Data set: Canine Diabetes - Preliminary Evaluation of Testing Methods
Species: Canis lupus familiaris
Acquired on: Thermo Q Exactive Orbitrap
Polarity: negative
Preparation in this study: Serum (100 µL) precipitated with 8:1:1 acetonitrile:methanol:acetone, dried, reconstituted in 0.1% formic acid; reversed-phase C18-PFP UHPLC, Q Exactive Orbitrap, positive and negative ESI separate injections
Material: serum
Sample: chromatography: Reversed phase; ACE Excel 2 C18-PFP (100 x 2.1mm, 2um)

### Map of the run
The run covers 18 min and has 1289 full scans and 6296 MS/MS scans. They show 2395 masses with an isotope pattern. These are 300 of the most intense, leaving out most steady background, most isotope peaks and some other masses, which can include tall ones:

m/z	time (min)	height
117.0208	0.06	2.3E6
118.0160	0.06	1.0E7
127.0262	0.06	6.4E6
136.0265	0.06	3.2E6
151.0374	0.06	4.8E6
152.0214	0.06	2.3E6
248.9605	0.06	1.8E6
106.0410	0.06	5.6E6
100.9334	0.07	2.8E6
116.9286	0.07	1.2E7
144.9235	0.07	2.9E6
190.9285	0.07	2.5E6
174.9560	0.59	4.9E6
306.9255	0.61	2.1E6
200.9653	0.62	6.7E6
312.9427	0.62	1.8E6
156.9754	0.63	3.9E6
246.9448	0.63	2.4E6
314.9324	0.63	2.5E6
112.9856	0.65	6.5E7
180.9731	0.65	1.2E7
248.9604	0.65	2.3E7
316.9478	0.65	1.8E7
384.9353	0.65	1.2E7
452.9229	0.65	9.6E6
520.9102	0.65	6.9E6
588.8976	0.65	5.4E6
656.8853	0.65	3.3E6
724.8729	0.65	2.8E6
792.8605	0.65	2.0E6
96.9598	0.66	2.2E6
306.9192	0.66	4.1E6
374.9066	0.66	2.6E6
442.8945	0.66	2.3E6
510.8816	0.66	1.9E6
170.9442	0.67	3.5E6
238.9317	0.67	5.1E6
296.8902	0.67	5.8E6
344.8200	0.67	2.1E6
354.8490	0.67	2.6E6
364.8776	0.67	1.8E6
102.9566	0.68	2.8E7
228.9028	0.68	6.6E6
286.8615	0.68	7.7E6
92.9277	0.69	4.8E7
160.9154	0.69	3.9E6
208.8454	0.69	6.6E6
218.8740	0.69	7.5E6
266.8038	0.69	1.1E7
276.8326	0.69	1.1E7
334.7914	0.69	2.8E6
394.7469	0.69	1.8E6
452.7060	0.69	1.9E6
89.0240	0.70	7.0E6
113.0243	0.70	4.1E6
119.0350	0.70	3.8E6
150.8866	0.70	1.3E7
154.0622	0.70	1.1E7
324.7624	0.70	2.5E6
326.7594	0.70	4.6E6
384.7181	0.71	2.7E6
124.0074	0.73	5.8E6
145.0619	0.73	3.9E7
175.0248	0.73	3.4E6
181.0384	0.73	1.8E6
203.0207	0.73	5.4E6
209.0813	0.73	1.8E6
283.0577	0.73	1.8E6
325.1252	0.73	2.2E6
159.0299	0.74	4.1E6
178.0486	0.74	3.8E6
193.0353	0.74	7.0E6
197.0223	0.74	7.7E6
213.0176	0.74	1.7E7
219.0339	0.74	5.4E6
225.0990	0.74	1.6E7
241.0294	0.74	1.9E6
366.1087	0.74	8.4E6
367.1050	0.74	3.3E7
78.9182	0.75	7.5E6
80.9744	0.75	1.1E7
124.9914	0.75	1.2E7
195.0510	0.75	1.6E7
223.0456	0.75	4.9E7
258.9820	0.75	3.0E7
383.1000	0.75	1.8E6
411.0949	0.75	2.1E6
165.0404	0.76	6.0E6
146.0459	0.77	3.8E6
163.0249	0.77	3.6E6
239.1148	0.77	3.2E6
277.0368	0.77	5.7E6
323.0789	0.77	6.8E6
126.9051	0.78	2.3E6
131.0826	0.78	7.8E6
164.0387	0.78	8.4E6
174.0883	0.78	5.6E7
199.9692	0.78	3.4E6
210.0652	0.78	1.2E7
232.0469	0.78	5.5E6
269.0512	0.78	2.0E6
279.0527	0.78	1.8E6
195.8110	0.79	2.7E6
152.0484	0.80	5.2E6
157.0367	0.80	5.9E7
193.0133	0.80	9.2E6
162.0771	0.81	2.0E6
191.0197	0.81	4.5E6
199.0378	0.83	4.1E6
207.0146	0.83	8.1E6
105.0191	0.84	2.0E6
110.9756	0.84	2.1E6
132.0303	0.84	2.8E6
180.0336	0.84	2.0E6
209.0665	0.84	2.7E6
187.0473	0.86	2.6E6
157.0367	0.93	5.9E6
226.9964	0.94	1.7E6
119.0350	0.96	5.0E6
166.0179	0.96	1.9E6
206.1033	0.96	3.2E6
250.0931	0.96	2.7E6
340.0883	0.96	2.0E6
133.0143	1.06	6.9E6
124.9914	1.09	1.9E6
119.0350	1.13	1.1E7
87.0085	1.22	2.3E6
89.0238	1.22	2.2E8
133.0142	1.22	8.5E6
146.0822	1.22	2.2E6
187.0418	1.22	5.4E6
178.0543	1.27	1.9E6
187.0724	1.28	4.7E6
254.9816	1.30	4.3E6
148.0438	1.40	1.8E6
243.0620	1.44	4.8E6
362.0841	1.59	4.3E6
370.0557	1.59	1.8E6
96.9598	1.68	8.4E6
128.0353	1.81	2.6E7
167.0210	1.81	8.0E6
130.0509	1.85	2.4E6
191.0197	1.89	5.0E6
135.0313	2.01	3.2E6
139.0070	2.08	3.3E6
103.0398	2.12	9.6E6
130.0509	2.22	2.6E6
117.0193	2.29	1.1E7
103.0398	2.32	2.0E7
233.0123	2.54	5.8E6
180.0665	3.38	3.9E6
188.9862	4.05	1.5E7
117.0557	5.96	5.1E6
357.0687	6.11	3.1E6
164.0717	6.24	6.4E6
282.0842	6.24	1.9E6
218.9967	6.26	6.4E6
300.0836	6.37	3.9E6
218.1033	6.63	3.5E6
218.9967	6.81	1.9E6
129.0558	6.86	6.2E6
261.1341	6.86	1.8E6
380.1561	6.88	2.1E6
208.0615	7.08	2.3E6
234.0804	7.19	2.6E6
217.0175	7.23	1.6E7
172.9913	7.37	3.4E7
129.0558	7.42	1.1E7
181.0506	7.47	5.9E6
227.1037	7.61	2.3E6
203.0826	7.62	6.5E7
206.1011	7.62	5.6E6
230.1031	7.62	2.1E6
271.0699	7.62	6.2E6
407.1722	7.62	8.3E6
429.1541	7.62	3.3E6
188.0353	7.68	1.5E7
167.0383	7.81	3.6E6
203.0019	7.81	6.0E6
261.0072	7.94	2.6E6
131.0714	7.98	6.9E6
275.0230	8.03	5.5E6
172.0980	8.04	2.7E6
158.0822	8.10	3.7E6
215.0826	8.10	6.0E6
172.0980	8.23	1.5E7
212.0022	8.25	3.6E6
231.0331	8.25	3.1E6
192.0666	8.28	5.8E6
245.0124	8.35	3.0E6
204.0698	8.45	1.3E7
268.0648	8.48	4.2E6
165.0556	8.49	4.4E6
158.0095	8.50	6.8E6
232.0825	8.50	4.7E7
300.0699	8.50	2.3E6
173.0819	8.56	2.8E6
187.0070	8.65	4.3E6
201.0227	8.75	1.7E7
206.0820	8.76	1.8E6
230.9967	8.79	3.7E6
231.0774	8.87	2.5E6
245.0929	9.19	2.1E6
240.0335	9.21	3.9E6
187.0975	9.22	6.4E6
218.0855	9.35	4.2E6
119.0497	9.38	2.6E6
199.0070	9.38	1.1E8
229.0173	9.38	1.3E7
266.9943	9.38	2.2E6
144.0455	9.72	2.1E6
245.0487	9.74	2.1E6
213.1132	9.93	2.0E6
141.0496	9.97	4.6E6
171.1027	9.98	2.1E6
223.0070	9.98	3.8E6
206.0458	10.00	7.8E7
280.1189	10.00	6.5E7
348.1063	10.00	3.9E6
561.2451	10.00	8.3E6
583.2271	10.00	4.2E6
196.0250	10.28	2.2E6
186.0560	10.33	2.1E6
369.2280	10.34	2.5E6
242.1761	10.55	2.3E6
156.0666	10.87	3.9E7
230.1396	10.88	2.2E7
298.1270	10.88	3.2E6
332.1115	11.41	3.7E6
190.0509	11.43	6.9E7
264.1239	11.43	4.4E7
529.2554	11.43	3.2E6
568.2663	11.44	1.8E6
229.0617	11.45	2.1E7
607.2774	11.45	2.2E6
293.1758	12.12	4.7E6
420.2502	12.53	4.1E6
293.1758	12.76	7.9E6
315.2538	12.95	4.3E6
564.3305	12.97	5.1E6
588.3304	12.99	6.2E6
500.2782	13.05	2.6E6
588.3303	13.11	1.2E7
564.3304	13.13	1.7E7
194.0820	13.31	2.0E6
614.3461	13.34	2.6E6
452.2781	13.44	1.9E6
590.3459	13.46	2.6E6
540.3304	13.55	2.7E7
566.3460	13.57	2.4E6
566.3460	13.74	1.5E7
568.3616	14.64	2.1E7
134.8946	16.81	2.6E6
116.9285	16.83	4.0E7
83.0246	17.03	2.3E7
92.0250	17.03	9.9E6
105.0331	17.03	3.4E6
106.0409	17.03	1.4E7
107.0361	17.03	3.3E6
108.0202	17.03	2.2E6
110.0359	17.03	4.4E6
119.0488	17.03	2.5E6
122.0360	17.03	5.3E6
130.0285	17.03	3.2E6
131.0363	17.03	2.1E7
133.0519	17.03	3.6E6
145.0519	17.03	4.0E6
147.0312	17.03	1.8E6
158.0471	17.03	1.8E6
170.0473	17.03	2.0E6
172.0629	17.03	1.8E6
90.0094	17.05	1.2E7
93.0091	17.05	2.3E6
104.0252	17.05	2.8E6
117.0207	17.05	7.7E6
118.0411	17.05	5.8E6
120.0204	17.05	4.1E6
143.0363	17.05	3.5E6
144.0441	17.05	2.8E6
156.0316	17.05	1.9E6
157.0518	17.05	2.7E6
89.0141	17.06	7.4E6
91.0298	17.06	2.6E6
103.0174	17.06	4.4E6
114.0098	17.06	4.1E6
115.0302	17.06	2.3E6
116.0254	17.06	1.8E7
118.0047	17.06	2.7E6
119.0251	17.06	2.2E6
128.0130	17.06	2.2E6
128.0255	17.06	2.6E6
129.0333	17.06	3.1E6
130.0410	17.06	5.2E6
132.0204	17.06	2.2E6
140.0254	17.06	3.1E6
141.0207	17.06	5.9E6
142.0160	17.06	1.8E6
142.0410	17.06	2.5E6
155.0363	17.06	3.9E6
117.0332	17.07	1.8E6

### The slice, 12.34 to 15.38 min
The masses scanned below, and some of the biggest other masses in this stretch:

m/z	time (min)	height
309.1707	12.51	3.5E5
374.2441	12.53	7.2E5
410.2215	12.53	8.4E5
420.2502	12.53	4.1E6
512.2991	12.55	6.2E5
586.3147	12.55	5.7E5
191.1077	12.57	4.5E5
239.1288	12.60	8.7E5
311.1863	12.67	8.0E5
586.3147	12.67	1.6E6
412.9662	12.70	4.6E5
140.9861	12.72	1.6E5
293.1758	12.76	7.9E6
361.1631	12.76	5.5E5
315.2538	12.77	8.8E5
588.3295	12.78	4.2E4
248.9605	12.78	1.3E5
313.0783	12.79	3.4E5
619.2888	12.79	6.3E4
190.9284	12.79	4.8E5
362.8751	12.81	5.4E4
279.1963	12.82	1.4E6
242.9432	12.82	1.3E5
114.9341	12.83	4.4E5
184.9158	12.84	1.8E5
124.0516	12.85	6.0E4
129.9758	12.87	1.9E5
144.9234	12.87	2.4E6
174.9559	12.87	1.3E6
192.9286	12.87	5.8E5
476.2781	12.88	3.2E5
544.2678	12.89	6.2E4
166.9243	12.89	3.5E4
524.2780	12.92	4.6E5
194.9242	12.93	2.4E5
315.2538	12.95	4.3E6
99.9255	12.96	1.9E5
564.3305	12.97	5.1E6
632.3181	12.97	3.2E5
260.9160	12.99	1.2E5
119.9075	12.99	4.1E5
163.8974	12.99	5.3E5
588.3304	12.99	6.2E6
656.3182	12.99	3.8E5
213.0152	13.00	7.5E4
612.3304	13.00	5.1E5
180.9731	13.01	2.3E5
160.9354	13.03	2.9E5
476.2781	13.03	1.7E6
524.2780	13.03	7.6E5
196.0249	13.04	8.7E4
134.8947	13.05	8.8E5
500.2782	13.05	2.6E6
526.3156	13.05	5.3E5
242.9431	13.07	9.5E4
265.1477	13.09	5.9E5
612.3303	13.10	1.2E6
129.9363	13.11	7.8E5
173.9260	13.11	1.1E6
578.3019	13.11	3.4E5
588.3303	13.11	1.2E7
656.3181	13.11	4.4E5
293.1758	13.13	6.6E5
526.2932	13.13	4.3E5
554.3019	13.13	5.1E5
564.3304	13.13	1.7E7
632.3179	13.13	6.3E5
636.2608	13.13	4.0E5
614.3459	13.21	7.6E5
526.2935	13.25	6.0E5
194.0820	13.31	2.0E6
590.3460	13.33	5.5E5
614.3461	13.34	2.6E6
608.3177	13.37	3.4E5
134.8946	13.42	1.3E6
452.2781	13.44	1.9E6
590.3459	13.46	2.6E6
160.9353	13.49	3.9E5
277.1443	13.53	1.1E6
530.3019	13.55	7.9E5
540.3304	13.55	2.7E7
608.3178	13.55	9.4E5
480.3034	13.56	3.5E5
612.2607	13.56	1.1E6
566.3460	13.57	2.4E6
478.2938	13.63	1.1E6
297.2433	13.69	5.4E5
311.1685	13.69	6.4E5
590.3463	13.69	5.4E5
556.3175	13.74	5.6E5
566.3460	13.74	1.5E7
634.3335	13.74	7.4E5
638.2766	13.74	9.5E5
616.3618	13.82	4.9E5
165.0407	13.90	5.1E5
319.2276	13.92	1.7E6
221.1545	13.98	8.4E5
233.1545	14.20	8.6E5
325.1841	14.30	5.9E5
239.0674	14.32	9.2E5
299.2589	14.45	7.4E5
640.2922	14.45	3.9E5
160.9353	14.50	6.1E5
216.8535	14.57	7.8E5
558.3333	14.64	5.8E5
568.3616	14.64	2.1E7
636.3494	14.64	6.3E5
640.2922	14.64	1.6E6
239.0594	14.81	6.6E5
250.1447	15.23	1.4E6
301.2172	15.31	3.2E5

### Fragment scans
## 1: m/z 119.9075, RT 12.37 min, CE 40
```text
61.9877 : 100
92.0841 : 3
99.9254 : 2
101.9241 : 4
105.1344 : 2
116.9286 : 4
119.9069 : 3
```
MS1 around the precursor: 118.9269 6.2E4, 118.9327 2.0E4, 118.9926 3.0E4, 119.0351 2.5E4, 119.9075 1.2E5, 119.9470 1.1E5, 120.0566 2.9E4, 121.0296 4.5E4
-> Reads as inorganic or metal-containing ion. The spectrum may be mixed.

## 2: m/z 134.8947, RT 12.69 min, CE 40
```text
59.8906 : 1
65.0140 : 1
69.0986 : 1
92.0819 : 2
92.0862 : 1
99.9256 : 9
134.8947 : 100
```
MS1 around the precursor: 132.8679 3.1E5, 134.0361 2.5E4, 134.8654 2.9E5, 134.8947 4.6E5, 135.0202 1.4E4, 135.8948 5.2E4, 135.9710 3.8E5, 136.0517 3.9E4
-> Reads as inorganic or metal-containing ion. A better scan would help confirm this.

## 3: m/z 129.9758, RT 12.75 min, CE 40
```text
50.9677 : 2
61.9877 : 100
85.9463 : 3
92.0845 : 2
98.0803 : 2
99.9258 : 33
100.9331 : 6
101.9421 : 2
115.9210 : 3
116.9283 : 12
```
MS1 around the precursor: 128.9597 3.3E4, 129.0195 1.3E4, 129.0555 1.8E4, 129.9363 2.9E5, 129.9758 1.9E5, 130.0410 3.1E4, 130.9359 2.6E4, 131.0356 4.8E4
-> Reads as inorganic or metal-containing ion. A better scan would help confirm this. The spectrum may be mixed.

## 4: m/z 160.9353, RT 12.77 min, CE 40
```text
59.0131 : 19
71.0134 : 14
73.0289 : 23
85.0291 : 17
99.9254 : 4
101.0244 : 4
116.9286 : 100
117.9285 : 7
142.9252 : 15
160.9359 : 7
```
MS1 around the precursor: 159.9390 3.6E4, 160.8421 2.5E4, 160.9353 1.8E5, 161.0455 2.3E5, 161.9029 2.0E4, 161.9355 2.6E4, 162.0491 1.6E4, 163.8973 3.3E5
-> Reads as inorganic or metal-containing ion. The spectrum may be mixed.

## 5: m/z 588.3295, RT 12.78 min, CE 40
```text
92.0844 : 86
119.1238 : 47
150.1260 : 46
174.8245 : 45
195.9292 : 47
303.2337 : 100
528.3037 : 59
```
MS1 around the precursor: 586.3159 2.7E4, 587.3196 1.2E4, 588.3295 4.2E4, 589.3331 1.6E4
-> Ion formula C29H51NO9P-; adduct and structure open. A better scan would help confirm this. Much of the strong signal is not assigned to this ion.

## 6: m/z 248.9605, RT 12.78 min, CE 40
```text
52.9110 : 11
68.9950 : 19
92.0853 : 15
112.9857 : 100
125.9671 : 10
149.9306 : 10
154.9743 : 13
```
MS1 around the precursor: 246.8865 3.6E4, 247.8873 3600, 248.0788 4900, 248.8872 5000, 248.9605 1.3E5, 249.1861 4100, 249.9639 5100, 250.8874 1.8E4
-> Reads as inorganic or metal-containing ion.

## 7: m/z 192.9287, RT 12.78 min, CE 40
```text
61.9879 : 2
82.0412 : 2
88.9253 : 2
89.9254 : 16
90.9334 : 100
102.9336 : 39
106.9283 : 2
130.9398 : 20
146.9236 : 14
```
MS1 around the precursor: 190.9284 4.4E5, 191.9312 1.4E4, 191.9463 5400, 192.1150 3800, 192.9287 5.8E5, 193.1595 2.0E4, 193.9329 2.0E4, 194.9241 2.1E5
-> Reads as inorganic or metal-containing ion.

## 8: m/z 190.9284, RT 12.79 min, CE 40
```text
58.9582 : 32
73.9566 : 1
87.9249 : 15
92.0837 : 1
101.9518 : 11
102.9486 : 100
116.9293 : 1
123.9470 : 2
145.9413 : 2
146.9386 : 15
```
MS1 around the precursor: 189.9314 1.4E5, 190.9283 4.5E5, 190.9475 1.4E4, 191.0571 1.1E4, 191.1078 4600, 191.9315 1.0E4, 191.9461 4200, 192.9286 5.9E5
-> Reads as inorganic or metal-containing ion.

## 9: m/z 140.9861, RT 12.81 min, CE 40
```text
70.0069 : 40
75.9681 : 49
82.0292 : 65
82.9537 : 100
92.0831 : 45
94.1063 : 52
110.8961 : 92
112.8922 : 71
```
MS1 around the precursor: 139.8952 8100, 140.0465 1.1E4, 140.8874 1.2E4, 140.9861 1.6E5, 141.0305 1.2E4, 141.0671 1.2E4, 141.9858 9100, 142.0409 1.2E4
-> Reads as inorganic or metal-containing ion.

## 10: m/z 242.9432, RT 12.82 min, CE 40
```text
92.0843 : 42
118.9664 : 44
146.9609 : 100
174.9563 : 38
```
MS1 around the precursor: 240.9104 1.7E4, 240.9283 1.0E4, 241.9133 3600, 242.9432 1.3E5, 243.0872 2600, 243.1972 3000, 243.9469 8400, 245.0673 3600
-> Reads as inorganic or metal-containing ion.

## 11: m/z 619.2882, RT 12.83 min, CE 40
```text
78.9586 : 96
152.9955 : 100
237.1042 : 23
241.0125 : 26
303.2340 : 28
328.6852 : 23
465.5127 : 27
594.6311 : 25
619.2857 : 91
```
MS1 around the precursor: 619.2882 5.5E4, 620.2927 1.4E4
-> Fragments are those of a lysophosphatidylinositol. Mass fits LPI 20:4, C29H49O12P, as [M-H]-.
Assigned peaks: m/z 619.2857 C29H48O12P- (precursor); m/z 303.2340 C20H31O2-; m/z 241.0125 C6H10O8P-; m/z 152.9955 C3H6O5P-; m/z 78.9586 O3P-

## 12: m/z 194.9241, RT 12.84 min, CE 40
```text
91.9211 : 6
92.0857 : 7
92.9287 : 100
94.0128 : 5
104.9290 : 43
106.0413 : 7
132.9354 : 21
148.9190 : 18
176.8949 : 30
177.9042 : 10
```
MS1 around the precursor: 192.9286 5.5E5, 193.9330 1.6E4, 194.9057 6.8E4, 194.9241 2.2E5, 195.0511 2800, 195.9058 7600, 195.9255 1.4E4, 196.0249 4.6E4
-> Reads as inorganic or metal-containing ion.

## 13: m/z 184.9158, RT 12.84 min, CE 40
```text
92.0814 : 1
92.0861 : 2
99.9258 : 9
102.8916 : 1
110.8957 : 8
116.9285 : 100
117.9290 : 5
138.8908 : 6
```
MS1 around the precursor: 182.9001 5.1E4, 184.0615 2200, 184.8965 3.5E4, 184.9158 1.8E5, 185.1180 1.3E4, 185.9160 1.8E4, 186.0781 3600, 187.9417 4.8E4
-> Reads as inorganic or metal-containing ion.

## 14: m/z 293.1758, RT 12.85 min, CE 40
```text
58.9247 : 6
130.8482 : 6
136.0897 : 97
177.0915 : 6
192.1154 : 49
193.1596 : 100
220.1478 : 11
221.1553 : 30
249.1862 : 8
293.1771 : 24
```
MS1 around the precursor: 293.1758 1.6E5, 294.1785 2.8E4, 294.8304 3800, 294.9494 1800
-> Ion formula C17H25O4-; adduct and structure open.
Assigned peaks: m/z 293.1771 C17H25O4- (precursor); m/z 249.1862 C16H25O2- loss of CO2; m/z 221.1553 C14H21O2- loss of C3H4O2; m/z 220.1478 C14H20O2-•; m/z 193.1596 C13H21O-; m/z 192.1154 C12H16O2-•; m/z 177.0915 C11H13O2-; m/z 136.0897 C9H12O-•

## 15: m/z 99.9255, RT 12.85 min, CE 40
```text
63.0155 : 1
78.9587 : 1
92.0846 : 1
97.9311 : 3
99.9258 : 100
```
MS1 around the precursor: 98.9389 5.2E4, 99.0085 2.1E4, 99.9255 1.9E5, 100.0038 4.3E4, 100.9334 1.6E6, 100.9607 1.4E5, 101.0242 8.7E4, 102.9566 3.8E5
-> Reads as inorganic or metal-containing ion.

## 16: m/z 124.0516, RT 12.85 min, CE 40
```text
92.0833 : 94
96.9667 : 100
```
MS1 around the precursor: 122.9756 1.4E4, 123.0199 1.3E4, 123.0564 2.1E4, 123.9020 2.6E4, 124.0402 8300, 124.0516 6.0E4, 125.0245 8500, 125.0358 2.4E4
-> Ion formula C5H6N3O-; adduct and structure open. A better scan would help confirm this.

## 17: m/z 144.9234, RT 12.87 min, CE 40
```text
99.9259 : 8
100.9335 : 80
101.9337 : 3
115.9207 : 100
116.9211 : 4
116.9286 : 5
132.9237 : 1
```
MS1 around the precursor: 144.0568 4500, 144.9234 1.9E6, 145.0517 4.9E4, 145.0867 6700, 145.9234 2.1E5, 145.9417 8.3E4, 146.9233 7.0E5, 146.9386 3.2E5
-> Reads as inorganic or metal-containing ion.

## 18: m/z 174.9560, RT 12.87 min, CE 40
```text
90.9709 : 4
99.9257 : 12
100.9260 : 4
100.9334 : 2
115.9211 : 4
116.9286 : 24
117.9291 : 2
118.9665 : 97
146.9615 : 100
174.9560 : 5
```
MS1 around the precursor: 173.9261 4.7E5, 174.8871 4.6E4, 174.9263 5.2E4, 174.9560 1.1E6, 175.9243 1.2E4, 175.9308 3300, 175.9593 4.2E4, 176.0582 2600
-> Likely calcium adduct ion: CaC3H3O6-.

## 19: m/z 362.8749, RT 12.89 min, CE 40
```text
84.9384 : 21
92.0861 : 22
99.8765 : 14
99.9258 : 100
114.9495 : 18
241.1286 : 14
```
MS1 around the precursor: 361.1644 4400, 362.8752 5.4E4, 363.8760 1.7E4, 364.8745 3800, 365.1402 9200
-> Reads as inorganic or metal-containing ion.

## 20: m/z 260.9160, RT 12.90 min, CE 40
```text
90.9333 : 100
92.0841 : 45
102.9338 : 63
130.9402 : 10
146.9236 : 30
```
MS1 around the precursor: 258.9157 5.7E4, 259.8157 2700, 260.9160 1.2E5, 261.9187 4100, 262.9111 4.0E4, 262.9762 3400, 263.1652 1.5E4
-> Reads as inorganic or metal-containing ion.

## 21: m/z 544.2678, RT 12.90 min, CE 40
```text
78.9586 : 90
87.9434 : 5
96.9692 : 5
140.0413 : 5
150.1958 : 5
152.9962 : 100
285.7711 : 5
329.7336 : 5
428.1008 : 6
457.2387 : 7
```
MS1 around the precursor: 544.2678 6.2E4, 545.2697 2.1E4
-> Lipid LPS 20:4 (C26H44NO9P, [M-H]-); chains and positions are not fixed.
Assigned peaks: m/z 152.9962 C3H6O5P-; m/z 96.9692 H2O4P-; m/z 78.9586 O3P-

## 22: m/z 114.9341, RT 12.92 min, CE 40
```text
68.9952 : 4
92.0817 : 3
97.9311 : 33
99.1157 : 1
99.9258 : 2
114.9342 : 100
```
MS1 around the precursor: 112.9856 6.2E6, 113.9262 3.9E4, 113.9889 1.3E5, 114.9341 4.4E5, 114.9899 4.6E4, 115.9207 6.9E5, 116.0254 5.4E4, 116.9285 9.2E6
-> Reads as inorganic or metal-containing ion.

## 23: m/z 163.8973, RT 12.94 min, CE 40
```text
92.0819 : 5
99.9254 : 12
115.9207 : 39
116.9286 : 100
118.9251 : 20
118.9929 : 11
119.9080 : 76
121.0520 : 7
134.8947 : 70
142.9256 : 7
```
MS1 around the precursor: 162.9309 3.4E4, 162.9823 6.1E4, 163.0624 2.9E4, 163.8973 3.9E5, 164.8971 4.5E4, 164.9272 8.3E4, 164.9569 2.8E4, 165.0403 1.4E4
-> Reads as inorganic or metal-containing ion.

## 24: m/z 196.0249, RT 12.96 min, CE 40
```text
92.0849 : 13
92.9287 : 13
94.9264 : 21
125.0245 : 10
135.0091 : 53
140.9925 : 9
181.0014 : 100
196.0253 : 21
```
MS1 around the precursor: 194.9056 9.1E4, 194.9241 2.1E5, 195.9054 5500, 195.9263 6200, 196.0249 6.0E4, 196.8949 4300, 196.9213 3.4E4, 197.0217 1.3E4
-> Tentatively 5-Nitrovanillin, COc1cc(C=O)cc([N+](=O)[O-])c1O (C8H7NO5, [M-H]-). Class: Benzene and substituted derivatives.
Chance of each structure for C8H7NO5 [M-H]-: 5-Nitrovanillin, COc1cc(C=O)cc([N+](=O)[O-])c1O: 56%; (4-hydroxy-3-methoxyphenyl)-nitromethanone, COc1cc(C(=O)[N+](=O)[O-])ccc1O: 7%; none of these: 37%
Assigned peaks: m/z 196.0253 C8H6NO5- (precursor); m/z 125.0245 C6H5O3- loss of C2HNO2

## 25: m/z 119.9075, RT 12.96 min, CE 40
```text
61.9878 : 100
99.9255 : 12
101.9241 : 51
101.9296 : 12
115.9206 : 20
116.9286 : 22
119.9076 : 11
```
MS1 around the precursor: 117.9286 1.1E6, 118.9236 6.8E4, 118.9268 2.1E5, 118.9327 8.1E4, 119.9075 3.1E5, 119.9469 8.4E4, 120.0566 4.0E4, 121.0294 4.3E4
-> Reads as inorganic or metal-containing ion.

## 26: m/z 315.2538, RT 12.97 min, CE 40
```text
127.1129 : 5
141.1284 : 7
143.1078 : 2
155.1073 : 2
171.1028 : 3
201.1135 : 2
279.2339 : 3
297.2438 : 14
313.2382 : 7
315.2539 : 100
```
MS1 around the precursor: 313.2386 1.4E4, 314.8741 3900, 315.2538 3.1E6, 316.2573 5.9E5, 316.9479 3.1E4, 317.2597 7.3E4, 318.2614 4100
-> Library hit: 9,10-Dihydroxystearic acid; C18H36O4; [M-H]-; CCCCCCCCC(O)C(O)CCCCCCCC(=O)O. Lipid shorthand: FA 18:0;O2. Branching and double-bond position are not determined by this spectrum. Belongs to Lipids and lipid-like molecules > Fatty Acyls.
Assigned peaks: m/z 315.2539 C18H35O4- (precursor); m/z 297.2438 C18H33O3- loss of H2O; m/z 279.2339 C18H31O2- loss of 2 H2O; m/z 201.1135 C10H17O4-; m/z 171.1028 C9H15O3-; m/z 155.1073 C9H15O2-; m/z 141.1284 C9H17O-; m/z 127.1129 C8H15O-

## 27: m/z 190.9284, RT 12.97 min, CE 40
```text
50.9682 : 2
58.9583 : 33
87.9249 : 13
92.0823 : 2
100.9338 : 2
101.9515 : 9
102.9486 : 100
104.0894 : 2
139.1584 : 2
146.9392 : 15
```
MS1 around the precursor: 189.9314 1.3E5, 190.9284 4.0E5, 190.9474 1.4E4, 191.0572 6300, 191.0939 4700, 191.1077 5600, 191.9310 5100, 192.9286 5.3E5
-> Reads as inorganic or metal-containing ion.

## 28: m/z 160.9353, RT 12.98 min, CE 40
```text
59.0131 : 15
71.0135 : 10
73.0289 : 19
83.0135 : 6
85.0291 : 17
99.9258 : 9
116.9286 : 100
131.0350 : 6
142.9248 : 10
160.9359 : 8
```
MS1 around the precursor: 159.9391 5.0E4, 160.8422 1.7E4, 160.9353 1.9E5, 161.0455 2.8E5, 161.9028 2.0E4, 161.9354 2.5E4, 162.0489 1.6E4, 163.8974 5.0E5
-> Reads as inorganic or metal-containing ion. The spectrum may be mixed.

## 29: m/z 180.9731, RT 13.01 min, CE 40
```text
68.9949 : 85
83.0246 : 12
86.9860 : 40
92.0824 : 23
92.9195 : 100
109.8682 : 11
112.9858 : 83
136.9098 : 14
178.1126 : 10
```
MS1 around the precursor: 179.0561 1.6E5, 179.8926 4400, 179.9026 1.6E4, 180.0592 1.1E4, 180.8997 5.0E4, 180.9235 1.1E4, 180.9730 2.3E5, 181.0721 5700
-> Tentative composition C3HF3NaO4-. This ion alone may not settle the call.
Assigned peaks: m/z 112.9858 C2F3O2- loss of CHNaO2; m/z 86.9860 CHFNaO2- loss of C2F2O2; m/z 68.9949 CF3-

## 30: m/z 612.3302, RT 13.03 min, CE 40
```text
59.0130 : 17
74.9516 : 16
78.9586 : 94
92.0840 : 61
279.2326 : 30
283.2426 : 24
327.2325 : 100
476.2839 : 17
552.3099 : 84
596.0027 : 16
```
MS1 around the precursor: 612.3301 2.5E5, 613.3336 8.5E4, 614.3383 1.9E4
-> lysophosphatidylcholine; LPC 22:6; C30H50NO7P; [M+HCOO]-. The chain is known only by its carbons and double bonds.
Assigned peaks: m/z 552.3099 C29H47NO7P- loss of C2H4O2; m/z 327.2325 C22H31O2-; m/z 283.2426 C21H31-; m/z 279.2326 C18H31O2-; m/z 78.9586 O3P-; m/z 59.0130 C2H3O2-

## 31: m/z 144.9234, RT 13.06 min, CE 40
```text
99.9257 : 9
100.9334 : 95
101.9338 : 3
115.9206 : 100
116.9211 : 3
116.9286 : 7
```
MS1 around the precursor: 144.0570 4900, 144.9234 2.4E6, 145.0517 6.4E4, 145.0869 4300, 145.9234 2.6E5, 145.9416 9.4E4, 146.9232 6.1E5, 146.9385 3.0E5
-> Reads as inorganic or metal-containing ion.

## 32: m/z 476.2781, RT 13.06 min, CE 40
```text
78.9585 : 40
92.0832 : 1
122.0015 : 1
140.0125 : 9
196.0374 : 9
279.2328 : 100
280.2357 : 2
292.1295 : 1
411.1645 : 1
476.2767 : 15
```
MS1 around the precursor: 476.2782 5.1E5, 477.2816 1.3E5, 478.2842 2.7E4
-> lysophosphatidylethanolamine; LPE 18:2; C23H44NO7P; [M-H]-.
Assigned peaks: m/z 476.2767 C23H43NO7P- (precursor); m/z 279.2328 C18H31O2-; m/z 196.0374 C5H11NO5P-; m/z 140.0125 C2H7NO4P-; m/z 78.9585 O3P-

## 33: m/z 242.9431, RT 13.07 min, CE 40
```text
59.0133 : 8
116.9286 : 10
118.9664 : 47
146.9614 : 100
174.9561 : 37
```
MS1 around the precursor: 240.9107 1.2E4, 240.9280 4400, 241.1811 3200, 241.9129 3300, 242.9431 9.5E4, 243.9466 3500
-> Reads as inorganic or metal-containing ion. A better scan would help confirm this.

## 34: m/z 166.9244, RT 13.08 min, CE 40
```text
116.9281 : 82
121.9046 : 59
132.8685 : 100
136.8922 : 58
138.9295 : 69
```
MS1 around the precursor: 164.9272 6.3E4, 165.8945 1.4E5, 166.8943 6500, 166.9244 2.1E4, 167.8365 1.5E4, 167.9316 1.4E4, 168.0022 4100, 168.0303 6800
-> Reads as inorganic or metal-containing ion.

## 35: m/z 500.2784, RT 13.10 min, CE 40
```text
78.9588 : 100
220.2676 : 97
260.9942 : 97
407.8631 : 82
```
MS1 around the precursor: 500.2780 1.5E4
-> Tentative composition C25H43NO7P-.

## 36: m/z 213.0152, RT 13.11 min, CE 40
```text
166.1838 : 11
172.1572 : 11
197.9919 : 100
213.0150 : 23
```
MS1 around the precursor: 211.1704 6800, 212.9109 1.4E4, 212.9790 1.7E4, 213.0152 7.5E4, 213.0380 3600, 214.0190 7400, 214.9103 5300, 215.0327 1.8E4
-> Ion C7H5N2O6-, likely [M-H]- of C7H6N2O6; structure open.
Chance of each structure for C7H6N2O6 [M-H]-: 2-Methoxy-4,6-dinitrophenol, COc1cc([N+](=O)[O-])cc([N+](=O)[O-])c1O: 10%; COc1cc([N+](=O)[O-])c(O)cc1[N+](=O)[O-] (in silico): 7%; 3,5-dinitroguaiacol, COc1c(O)cc([N+](=O)[O-])cc1[N+](=O)[O-]: 4%; none of these: 79%

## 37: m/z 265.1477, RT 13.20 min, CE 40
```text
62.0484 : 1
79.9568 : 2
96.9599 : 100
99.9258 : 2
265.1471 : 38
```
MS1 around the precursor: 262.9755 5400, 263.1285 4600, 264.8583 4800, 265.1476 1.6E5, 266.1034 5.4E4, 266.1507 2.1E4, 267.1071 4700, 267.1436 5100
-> [M-H]- of C12H26O4S; probably Dodecyl sulfate, CCCCCCCCCCCCOS(=O)(=O)O or a near isomer. Class: Organic sulfuric acids and derivatives.
Assigned peaks: m/z 265.1471 C12H25O4S- (precursor); m/z 96.9599 HO4S-

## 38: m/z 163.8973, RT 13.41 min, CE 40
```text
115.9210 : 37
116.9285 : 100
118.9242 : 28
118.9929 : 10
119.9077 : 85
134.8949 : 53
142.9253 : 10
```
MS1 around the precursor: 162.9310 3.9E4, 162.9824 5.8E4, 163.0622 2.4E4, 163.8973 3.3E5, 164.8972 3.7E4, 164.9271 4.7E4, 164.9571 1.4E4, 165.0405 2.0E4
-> Reads as inorganic or metal-containing ion.

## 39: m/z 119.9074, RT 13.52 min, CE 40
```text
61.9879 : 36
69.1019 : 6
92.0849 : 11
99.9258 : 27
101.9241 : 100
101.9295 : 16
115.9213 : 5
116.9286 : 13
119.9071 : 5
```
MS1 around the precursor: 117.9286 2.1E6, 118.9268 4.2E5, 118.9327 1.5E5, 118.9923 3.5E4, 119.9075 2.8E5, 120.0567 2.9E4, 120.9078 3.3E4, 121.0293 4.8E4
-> Reads as inorganic or metal-containing ion.

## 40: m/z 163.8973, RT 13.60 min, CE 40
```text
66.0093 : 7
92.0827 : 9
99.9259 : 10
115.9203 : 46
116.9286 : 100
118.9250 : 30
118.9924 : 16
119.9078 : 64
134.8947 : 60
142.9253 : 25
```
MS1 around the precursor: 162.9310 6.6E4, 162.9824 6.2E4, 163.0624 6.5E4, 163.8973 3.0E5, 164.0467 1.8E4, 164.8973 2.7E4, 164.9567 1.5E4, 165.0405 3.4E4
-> Reads as inorganic or metal-containing ion.

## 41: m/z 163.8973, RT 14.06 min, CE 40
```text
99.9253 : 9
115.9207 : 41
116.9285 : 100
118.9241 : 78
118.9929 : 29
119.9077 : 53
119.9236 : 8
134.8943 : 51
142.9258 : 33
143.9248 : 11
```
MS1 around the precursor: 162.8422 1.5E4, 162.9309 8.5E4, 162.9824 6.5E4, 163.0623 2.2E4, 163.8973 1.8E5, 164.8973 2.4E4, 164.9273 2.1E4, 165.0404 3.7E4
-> Reads as inorganic or metal-containing ion.

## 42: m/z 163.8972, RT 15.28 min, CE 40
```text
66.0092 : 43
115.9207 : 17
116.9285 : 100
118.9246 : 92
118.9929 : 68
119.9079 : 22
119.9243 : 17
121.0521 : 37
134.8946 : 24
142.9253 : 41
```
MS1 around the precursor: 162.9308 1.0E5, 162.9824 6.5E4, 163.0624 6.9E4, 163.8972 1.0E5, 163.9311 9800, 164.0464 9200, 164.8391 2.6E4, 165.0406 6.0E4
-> Reads as inorganic or metal-containing ion.

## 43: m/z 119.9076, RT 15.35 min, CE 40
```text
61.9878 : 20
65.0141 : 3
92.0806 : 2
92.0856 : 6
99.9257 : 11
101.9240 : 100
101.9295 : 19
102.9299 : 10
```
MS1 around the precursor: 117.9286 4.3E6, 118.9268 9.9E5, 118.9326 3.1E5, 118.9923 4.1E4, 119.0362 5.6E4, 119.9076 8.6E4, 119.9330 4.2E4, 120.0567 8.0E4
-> Reads as inorganic or metal-containing ion. The spectrum may be mixed.

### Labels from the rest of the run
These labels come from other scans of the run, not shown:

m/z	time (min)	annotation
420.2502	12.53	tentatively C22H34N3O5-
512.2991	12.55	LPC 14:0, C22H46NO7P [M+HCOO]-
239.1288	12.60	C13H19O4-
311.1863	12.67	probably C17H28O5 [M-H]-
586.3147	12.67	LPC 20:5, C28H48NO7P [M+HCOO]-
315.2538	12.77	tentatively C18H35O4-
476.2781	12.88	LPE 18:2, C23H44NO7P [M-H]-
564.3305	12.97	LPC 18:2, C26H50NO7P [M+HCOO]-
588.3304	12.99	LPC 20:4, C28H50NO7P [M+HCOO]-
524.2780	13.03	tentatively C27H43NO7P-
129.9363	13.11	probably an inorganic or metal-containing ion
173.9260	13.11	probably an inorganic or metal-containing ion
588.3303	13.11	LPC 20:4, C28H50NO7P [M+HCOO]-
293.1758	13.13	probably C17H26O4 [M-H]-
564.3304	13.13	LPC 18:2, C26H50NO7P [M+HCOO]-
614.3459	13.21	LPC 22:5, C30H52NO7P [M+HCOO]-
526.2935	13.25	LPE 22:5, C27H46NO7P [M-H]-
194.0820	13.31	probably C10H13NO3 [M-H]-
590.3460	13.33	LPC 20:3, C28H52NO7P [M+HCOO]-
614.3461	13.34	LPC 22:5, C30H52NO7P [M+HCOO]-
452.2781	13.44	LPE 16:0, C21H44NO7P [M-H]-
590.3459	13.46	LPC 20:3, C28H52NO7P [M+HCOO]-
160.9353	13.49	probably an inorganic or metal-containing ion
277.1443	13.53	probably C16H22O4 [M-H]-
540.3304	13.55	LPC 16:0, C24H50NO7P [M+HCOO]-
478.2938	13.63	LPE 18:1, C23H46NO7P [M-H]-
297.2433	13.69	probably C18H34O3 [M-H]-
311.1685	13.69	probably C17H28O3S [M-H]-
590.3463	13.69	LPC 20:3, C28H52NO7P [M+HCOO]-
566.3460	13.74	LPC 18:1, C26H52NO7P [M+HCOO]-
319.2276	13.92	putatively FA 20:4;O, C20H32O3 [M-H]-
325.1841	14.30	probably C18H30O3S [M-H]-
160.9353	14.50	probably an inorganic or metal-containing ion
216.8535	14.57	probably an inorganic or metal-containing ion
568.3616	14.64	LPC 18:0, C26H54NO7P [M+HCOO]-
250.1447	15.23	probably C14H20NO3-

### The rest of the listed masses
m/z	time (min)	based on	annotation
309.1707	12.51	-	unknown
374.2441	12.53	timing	probably [M-H]- of the molecule that gives 420.2502 (tentatively C21H33N3O3)
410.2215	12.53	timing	probably [M+Cl]- of the molecule that gives 420.2502 (tentatively C21H33N3O3)
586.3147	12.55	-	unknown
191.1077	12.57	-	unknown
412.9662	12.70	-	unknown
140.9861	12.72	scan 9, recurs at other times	probably an inorganic or metal-containing ion (perhaps background, or a peak's tail)
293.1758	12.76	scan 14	C17H25O4-
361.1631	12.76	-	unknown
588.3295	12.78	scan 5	probably C29H51NO9P- (the spectrum may be mixed)
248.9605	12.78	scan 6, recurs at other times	probably an inorganic or metal-containing ion (perhaps background, or a peak's tail)
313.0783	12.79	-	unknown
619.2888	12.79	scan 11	LPI 20:4, C29H49O12P [M-H]-
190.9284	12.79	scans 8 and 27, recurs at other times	probably an inorganic or metal-containing ion (perhaps background, or a peak's tail)
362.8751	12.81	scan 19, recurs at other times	probably an inorganic or metal-containing ion (perhaps background, or a peak's tail)
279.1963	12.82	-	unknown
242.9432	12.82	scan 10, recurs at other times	probably an inorganic or metal-containing ion (perhaps background, or a peak's tail)
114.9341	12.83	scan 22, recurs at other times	probably an inorganic or metal-containing ion (perhaps background, or a peak's tail)
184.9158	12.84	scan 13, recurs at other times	probably an inorganic or metal-containing ion (perhaps background, or a peak's tail)
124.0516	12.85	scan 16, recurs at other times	probably C5H6N3O- (perhaps background, or a peak's tail)
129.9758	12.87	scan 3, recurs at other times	probably an inorganic or metal-containing ion (perhaps background, or a peak's tail)
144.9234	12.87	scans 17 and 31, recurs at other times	probably an inorganic or metal-containing ion (perhaps background, or a peak's tail)
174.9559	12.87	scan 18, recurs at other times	probably a calcium adduct ion (perhaps background, or a peak's tail)
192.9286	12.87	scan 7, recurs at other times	probably an inorganic or metal-containing ion (perhaps background, or a peak's tail)
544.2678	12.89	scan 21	LPS 20:4, C26H44NO9P [M-H]-
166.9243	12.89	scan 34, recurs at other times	probably an inorganic or metal-containing ion (perhaps background, or a peak's tail)
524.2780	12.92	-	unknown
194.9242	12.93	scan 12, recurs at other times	probably an inorganic or metal-containing ion (perhaps background, or a peak's tail)
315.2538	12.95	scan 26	putatively 9,10-Dihydroxystearic acid or an isomer, C18H36O4 [M-H]-
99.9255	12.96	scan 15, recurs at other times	probably an inorganic or metal-containing ion (perhaps background, or a peak's tail)
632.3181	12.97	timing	probably [M+HCOO+HCOONa]- of the molecule that gives 564.3305 (LPC 18:2)
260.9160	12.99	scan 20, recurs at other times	probably an inorganic or metal-containing ion (perhaps background, or a peak's tail)
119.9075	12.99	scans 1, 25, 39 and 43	probably an inorganic or metal-containing ion
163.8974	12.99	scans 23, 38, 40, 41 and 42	probably an inorganic or metal-containing ion
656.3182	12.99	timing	probably [M+HCOO+HCOONa]- of the molecule that gives 588.3304 (LPC 20:4)
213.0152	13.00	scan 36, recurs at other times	probably C7H6N2O6 [M-H]- (perhaps background, or a peak's tail)
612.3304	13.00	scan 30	LPC 22:6, C30H50NO7P [M+HCOO]-
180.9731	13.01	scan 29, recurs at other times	tentatively C3HF3NaO4- (perhaps background, or a peak's tail)
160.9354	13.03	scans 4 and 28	probably an inorganic or metal-containing ion
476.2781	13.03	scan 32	LPE 18:2, C23H44NO7P [M-H]-
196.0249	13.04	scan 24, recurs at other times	tentatively 5-Nitrovanillin, C8H7NO5 [M-H]- (perhaps background, or a peak's tail)
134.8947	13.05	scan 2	probably an inorganic or metal-containing ion
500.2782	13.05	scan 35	tentatively C25H43NO7P-
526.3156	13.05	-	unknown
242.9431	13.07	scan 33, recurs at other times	probably an inorganic or metal-containing ion (perhaps background, or a peak's tail)
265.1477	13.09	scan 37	likely Dodecyl sulfate or an isomer, C12H26O4S [M-H]-, usually a lab contaminant
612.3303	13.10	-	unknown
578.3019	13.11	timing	probably [M+Cl]- of the molecule that gives 588.3303 (LPC 20:4)
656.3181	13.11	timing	probably [M+HCOO+HCOONa]- of the molecule that gives 588.3303 (LPC 20:4)
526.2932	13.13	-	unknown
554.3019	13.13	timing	probably [M+Cl]- of the molecule that gives 564.3304 (LPC 18:2)
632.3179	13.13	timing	probably [M+HCOO+HCOONa]- of the molecule that gives 564.3304 (LPC 18:2)
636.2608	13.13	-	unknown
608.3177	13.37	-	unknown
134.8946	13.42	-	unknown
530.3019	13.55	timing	probably [M+Cl]- of the molecule that gives 540.3304 (LPC 16:0)
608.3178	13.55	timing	probably [M+HCOO+HCOONa]- of the molecule that gives 540.3304 (LPC 16:0)
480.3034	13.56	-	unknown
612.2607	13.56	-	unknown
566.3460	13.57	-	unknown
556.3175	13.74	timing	probably [M+Cl]- of the molecule that gives 566.3460 (LPC 18:1)
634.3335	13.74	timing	probably [M+HCOO+HCOONa]- of the molecule that gives 566.3460 (LPC 18:1)
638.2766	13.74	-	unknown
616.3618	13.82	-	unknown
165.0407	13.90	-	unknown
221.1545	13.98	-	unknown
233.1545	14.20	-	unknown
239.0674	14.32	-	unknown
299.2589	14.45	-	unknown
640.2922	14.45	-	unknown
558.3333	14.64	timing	probably [M+Cl]- of the molecule that gives 568.3616 (LPC 18:0)
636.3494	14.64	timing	probably [M+HCOO+HCOONa]- of the molecule that gives 568.3616 (LPC 18:0)
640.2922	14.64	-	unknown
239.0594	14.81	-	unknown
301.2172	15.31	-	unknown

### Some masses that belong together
- At 12.53 min, 3 masses probably come from one molecule, C21H33N3O3: 420.2502 [M+HCOO]-, 374.2441 [M-H]- and 410.2215 [M+Cl]-.
- At 12.97 min, 2 masses probably come from one molecule, LPC 18:2 (C26H50NO7P): 564.3305 [M+HCOO]- and 632.3181 [M+HCOO+HCOONa]-.
- At 12.99 min, 2 masses probably come from one molecule, LPC 20:4 (C28H50NO7P): 588.3304 [M+HCOO]- and 656.3182 [M+HCOO+HCOONa]-.
- At 13.11 min, 3 masses probably come from one molecule, LPC 20:4 (C28H50NO7P): 588.3303 [M+HCOO]-, 578.3019 [M+Cl]- and 656.3181 [M+HCOO+HCOONa]-.
- At 13.13 min, 3 masses probably come from one molecule, LPC 18:2 (C26H50NO7P): 564.3304 [M+HCOO]-, 554.3019 [M+Cl]- and 632.3179 [M+HCOO+HCOONa]-.
- At 13.55 min, 3 masses probably come from one molecule, LPC 16:0 (C24H50NO7P): 540.3304 [M+HCOO]-, 530.3019 [M+Cl]- and 608.3178 [M+HCOO+HCOONa]-.
- At 13.74 min, 3 masses probably come from one molecule, LPC 18:1 (C26H52NO7P): 566.3460 [M+HCOO]-, 556.3175 [M+Cl]- and 634.3335 [M+HCOO+HCOONa]-.
- At 14.64 min, 3 masses probably come from one molecule, LPC 18:0 (C26H54NO7P): 568.3616 [M+HCOO]-, 558.3333 [M+Cl]- and 636.3494 [M+HCOO+HCOONa]-.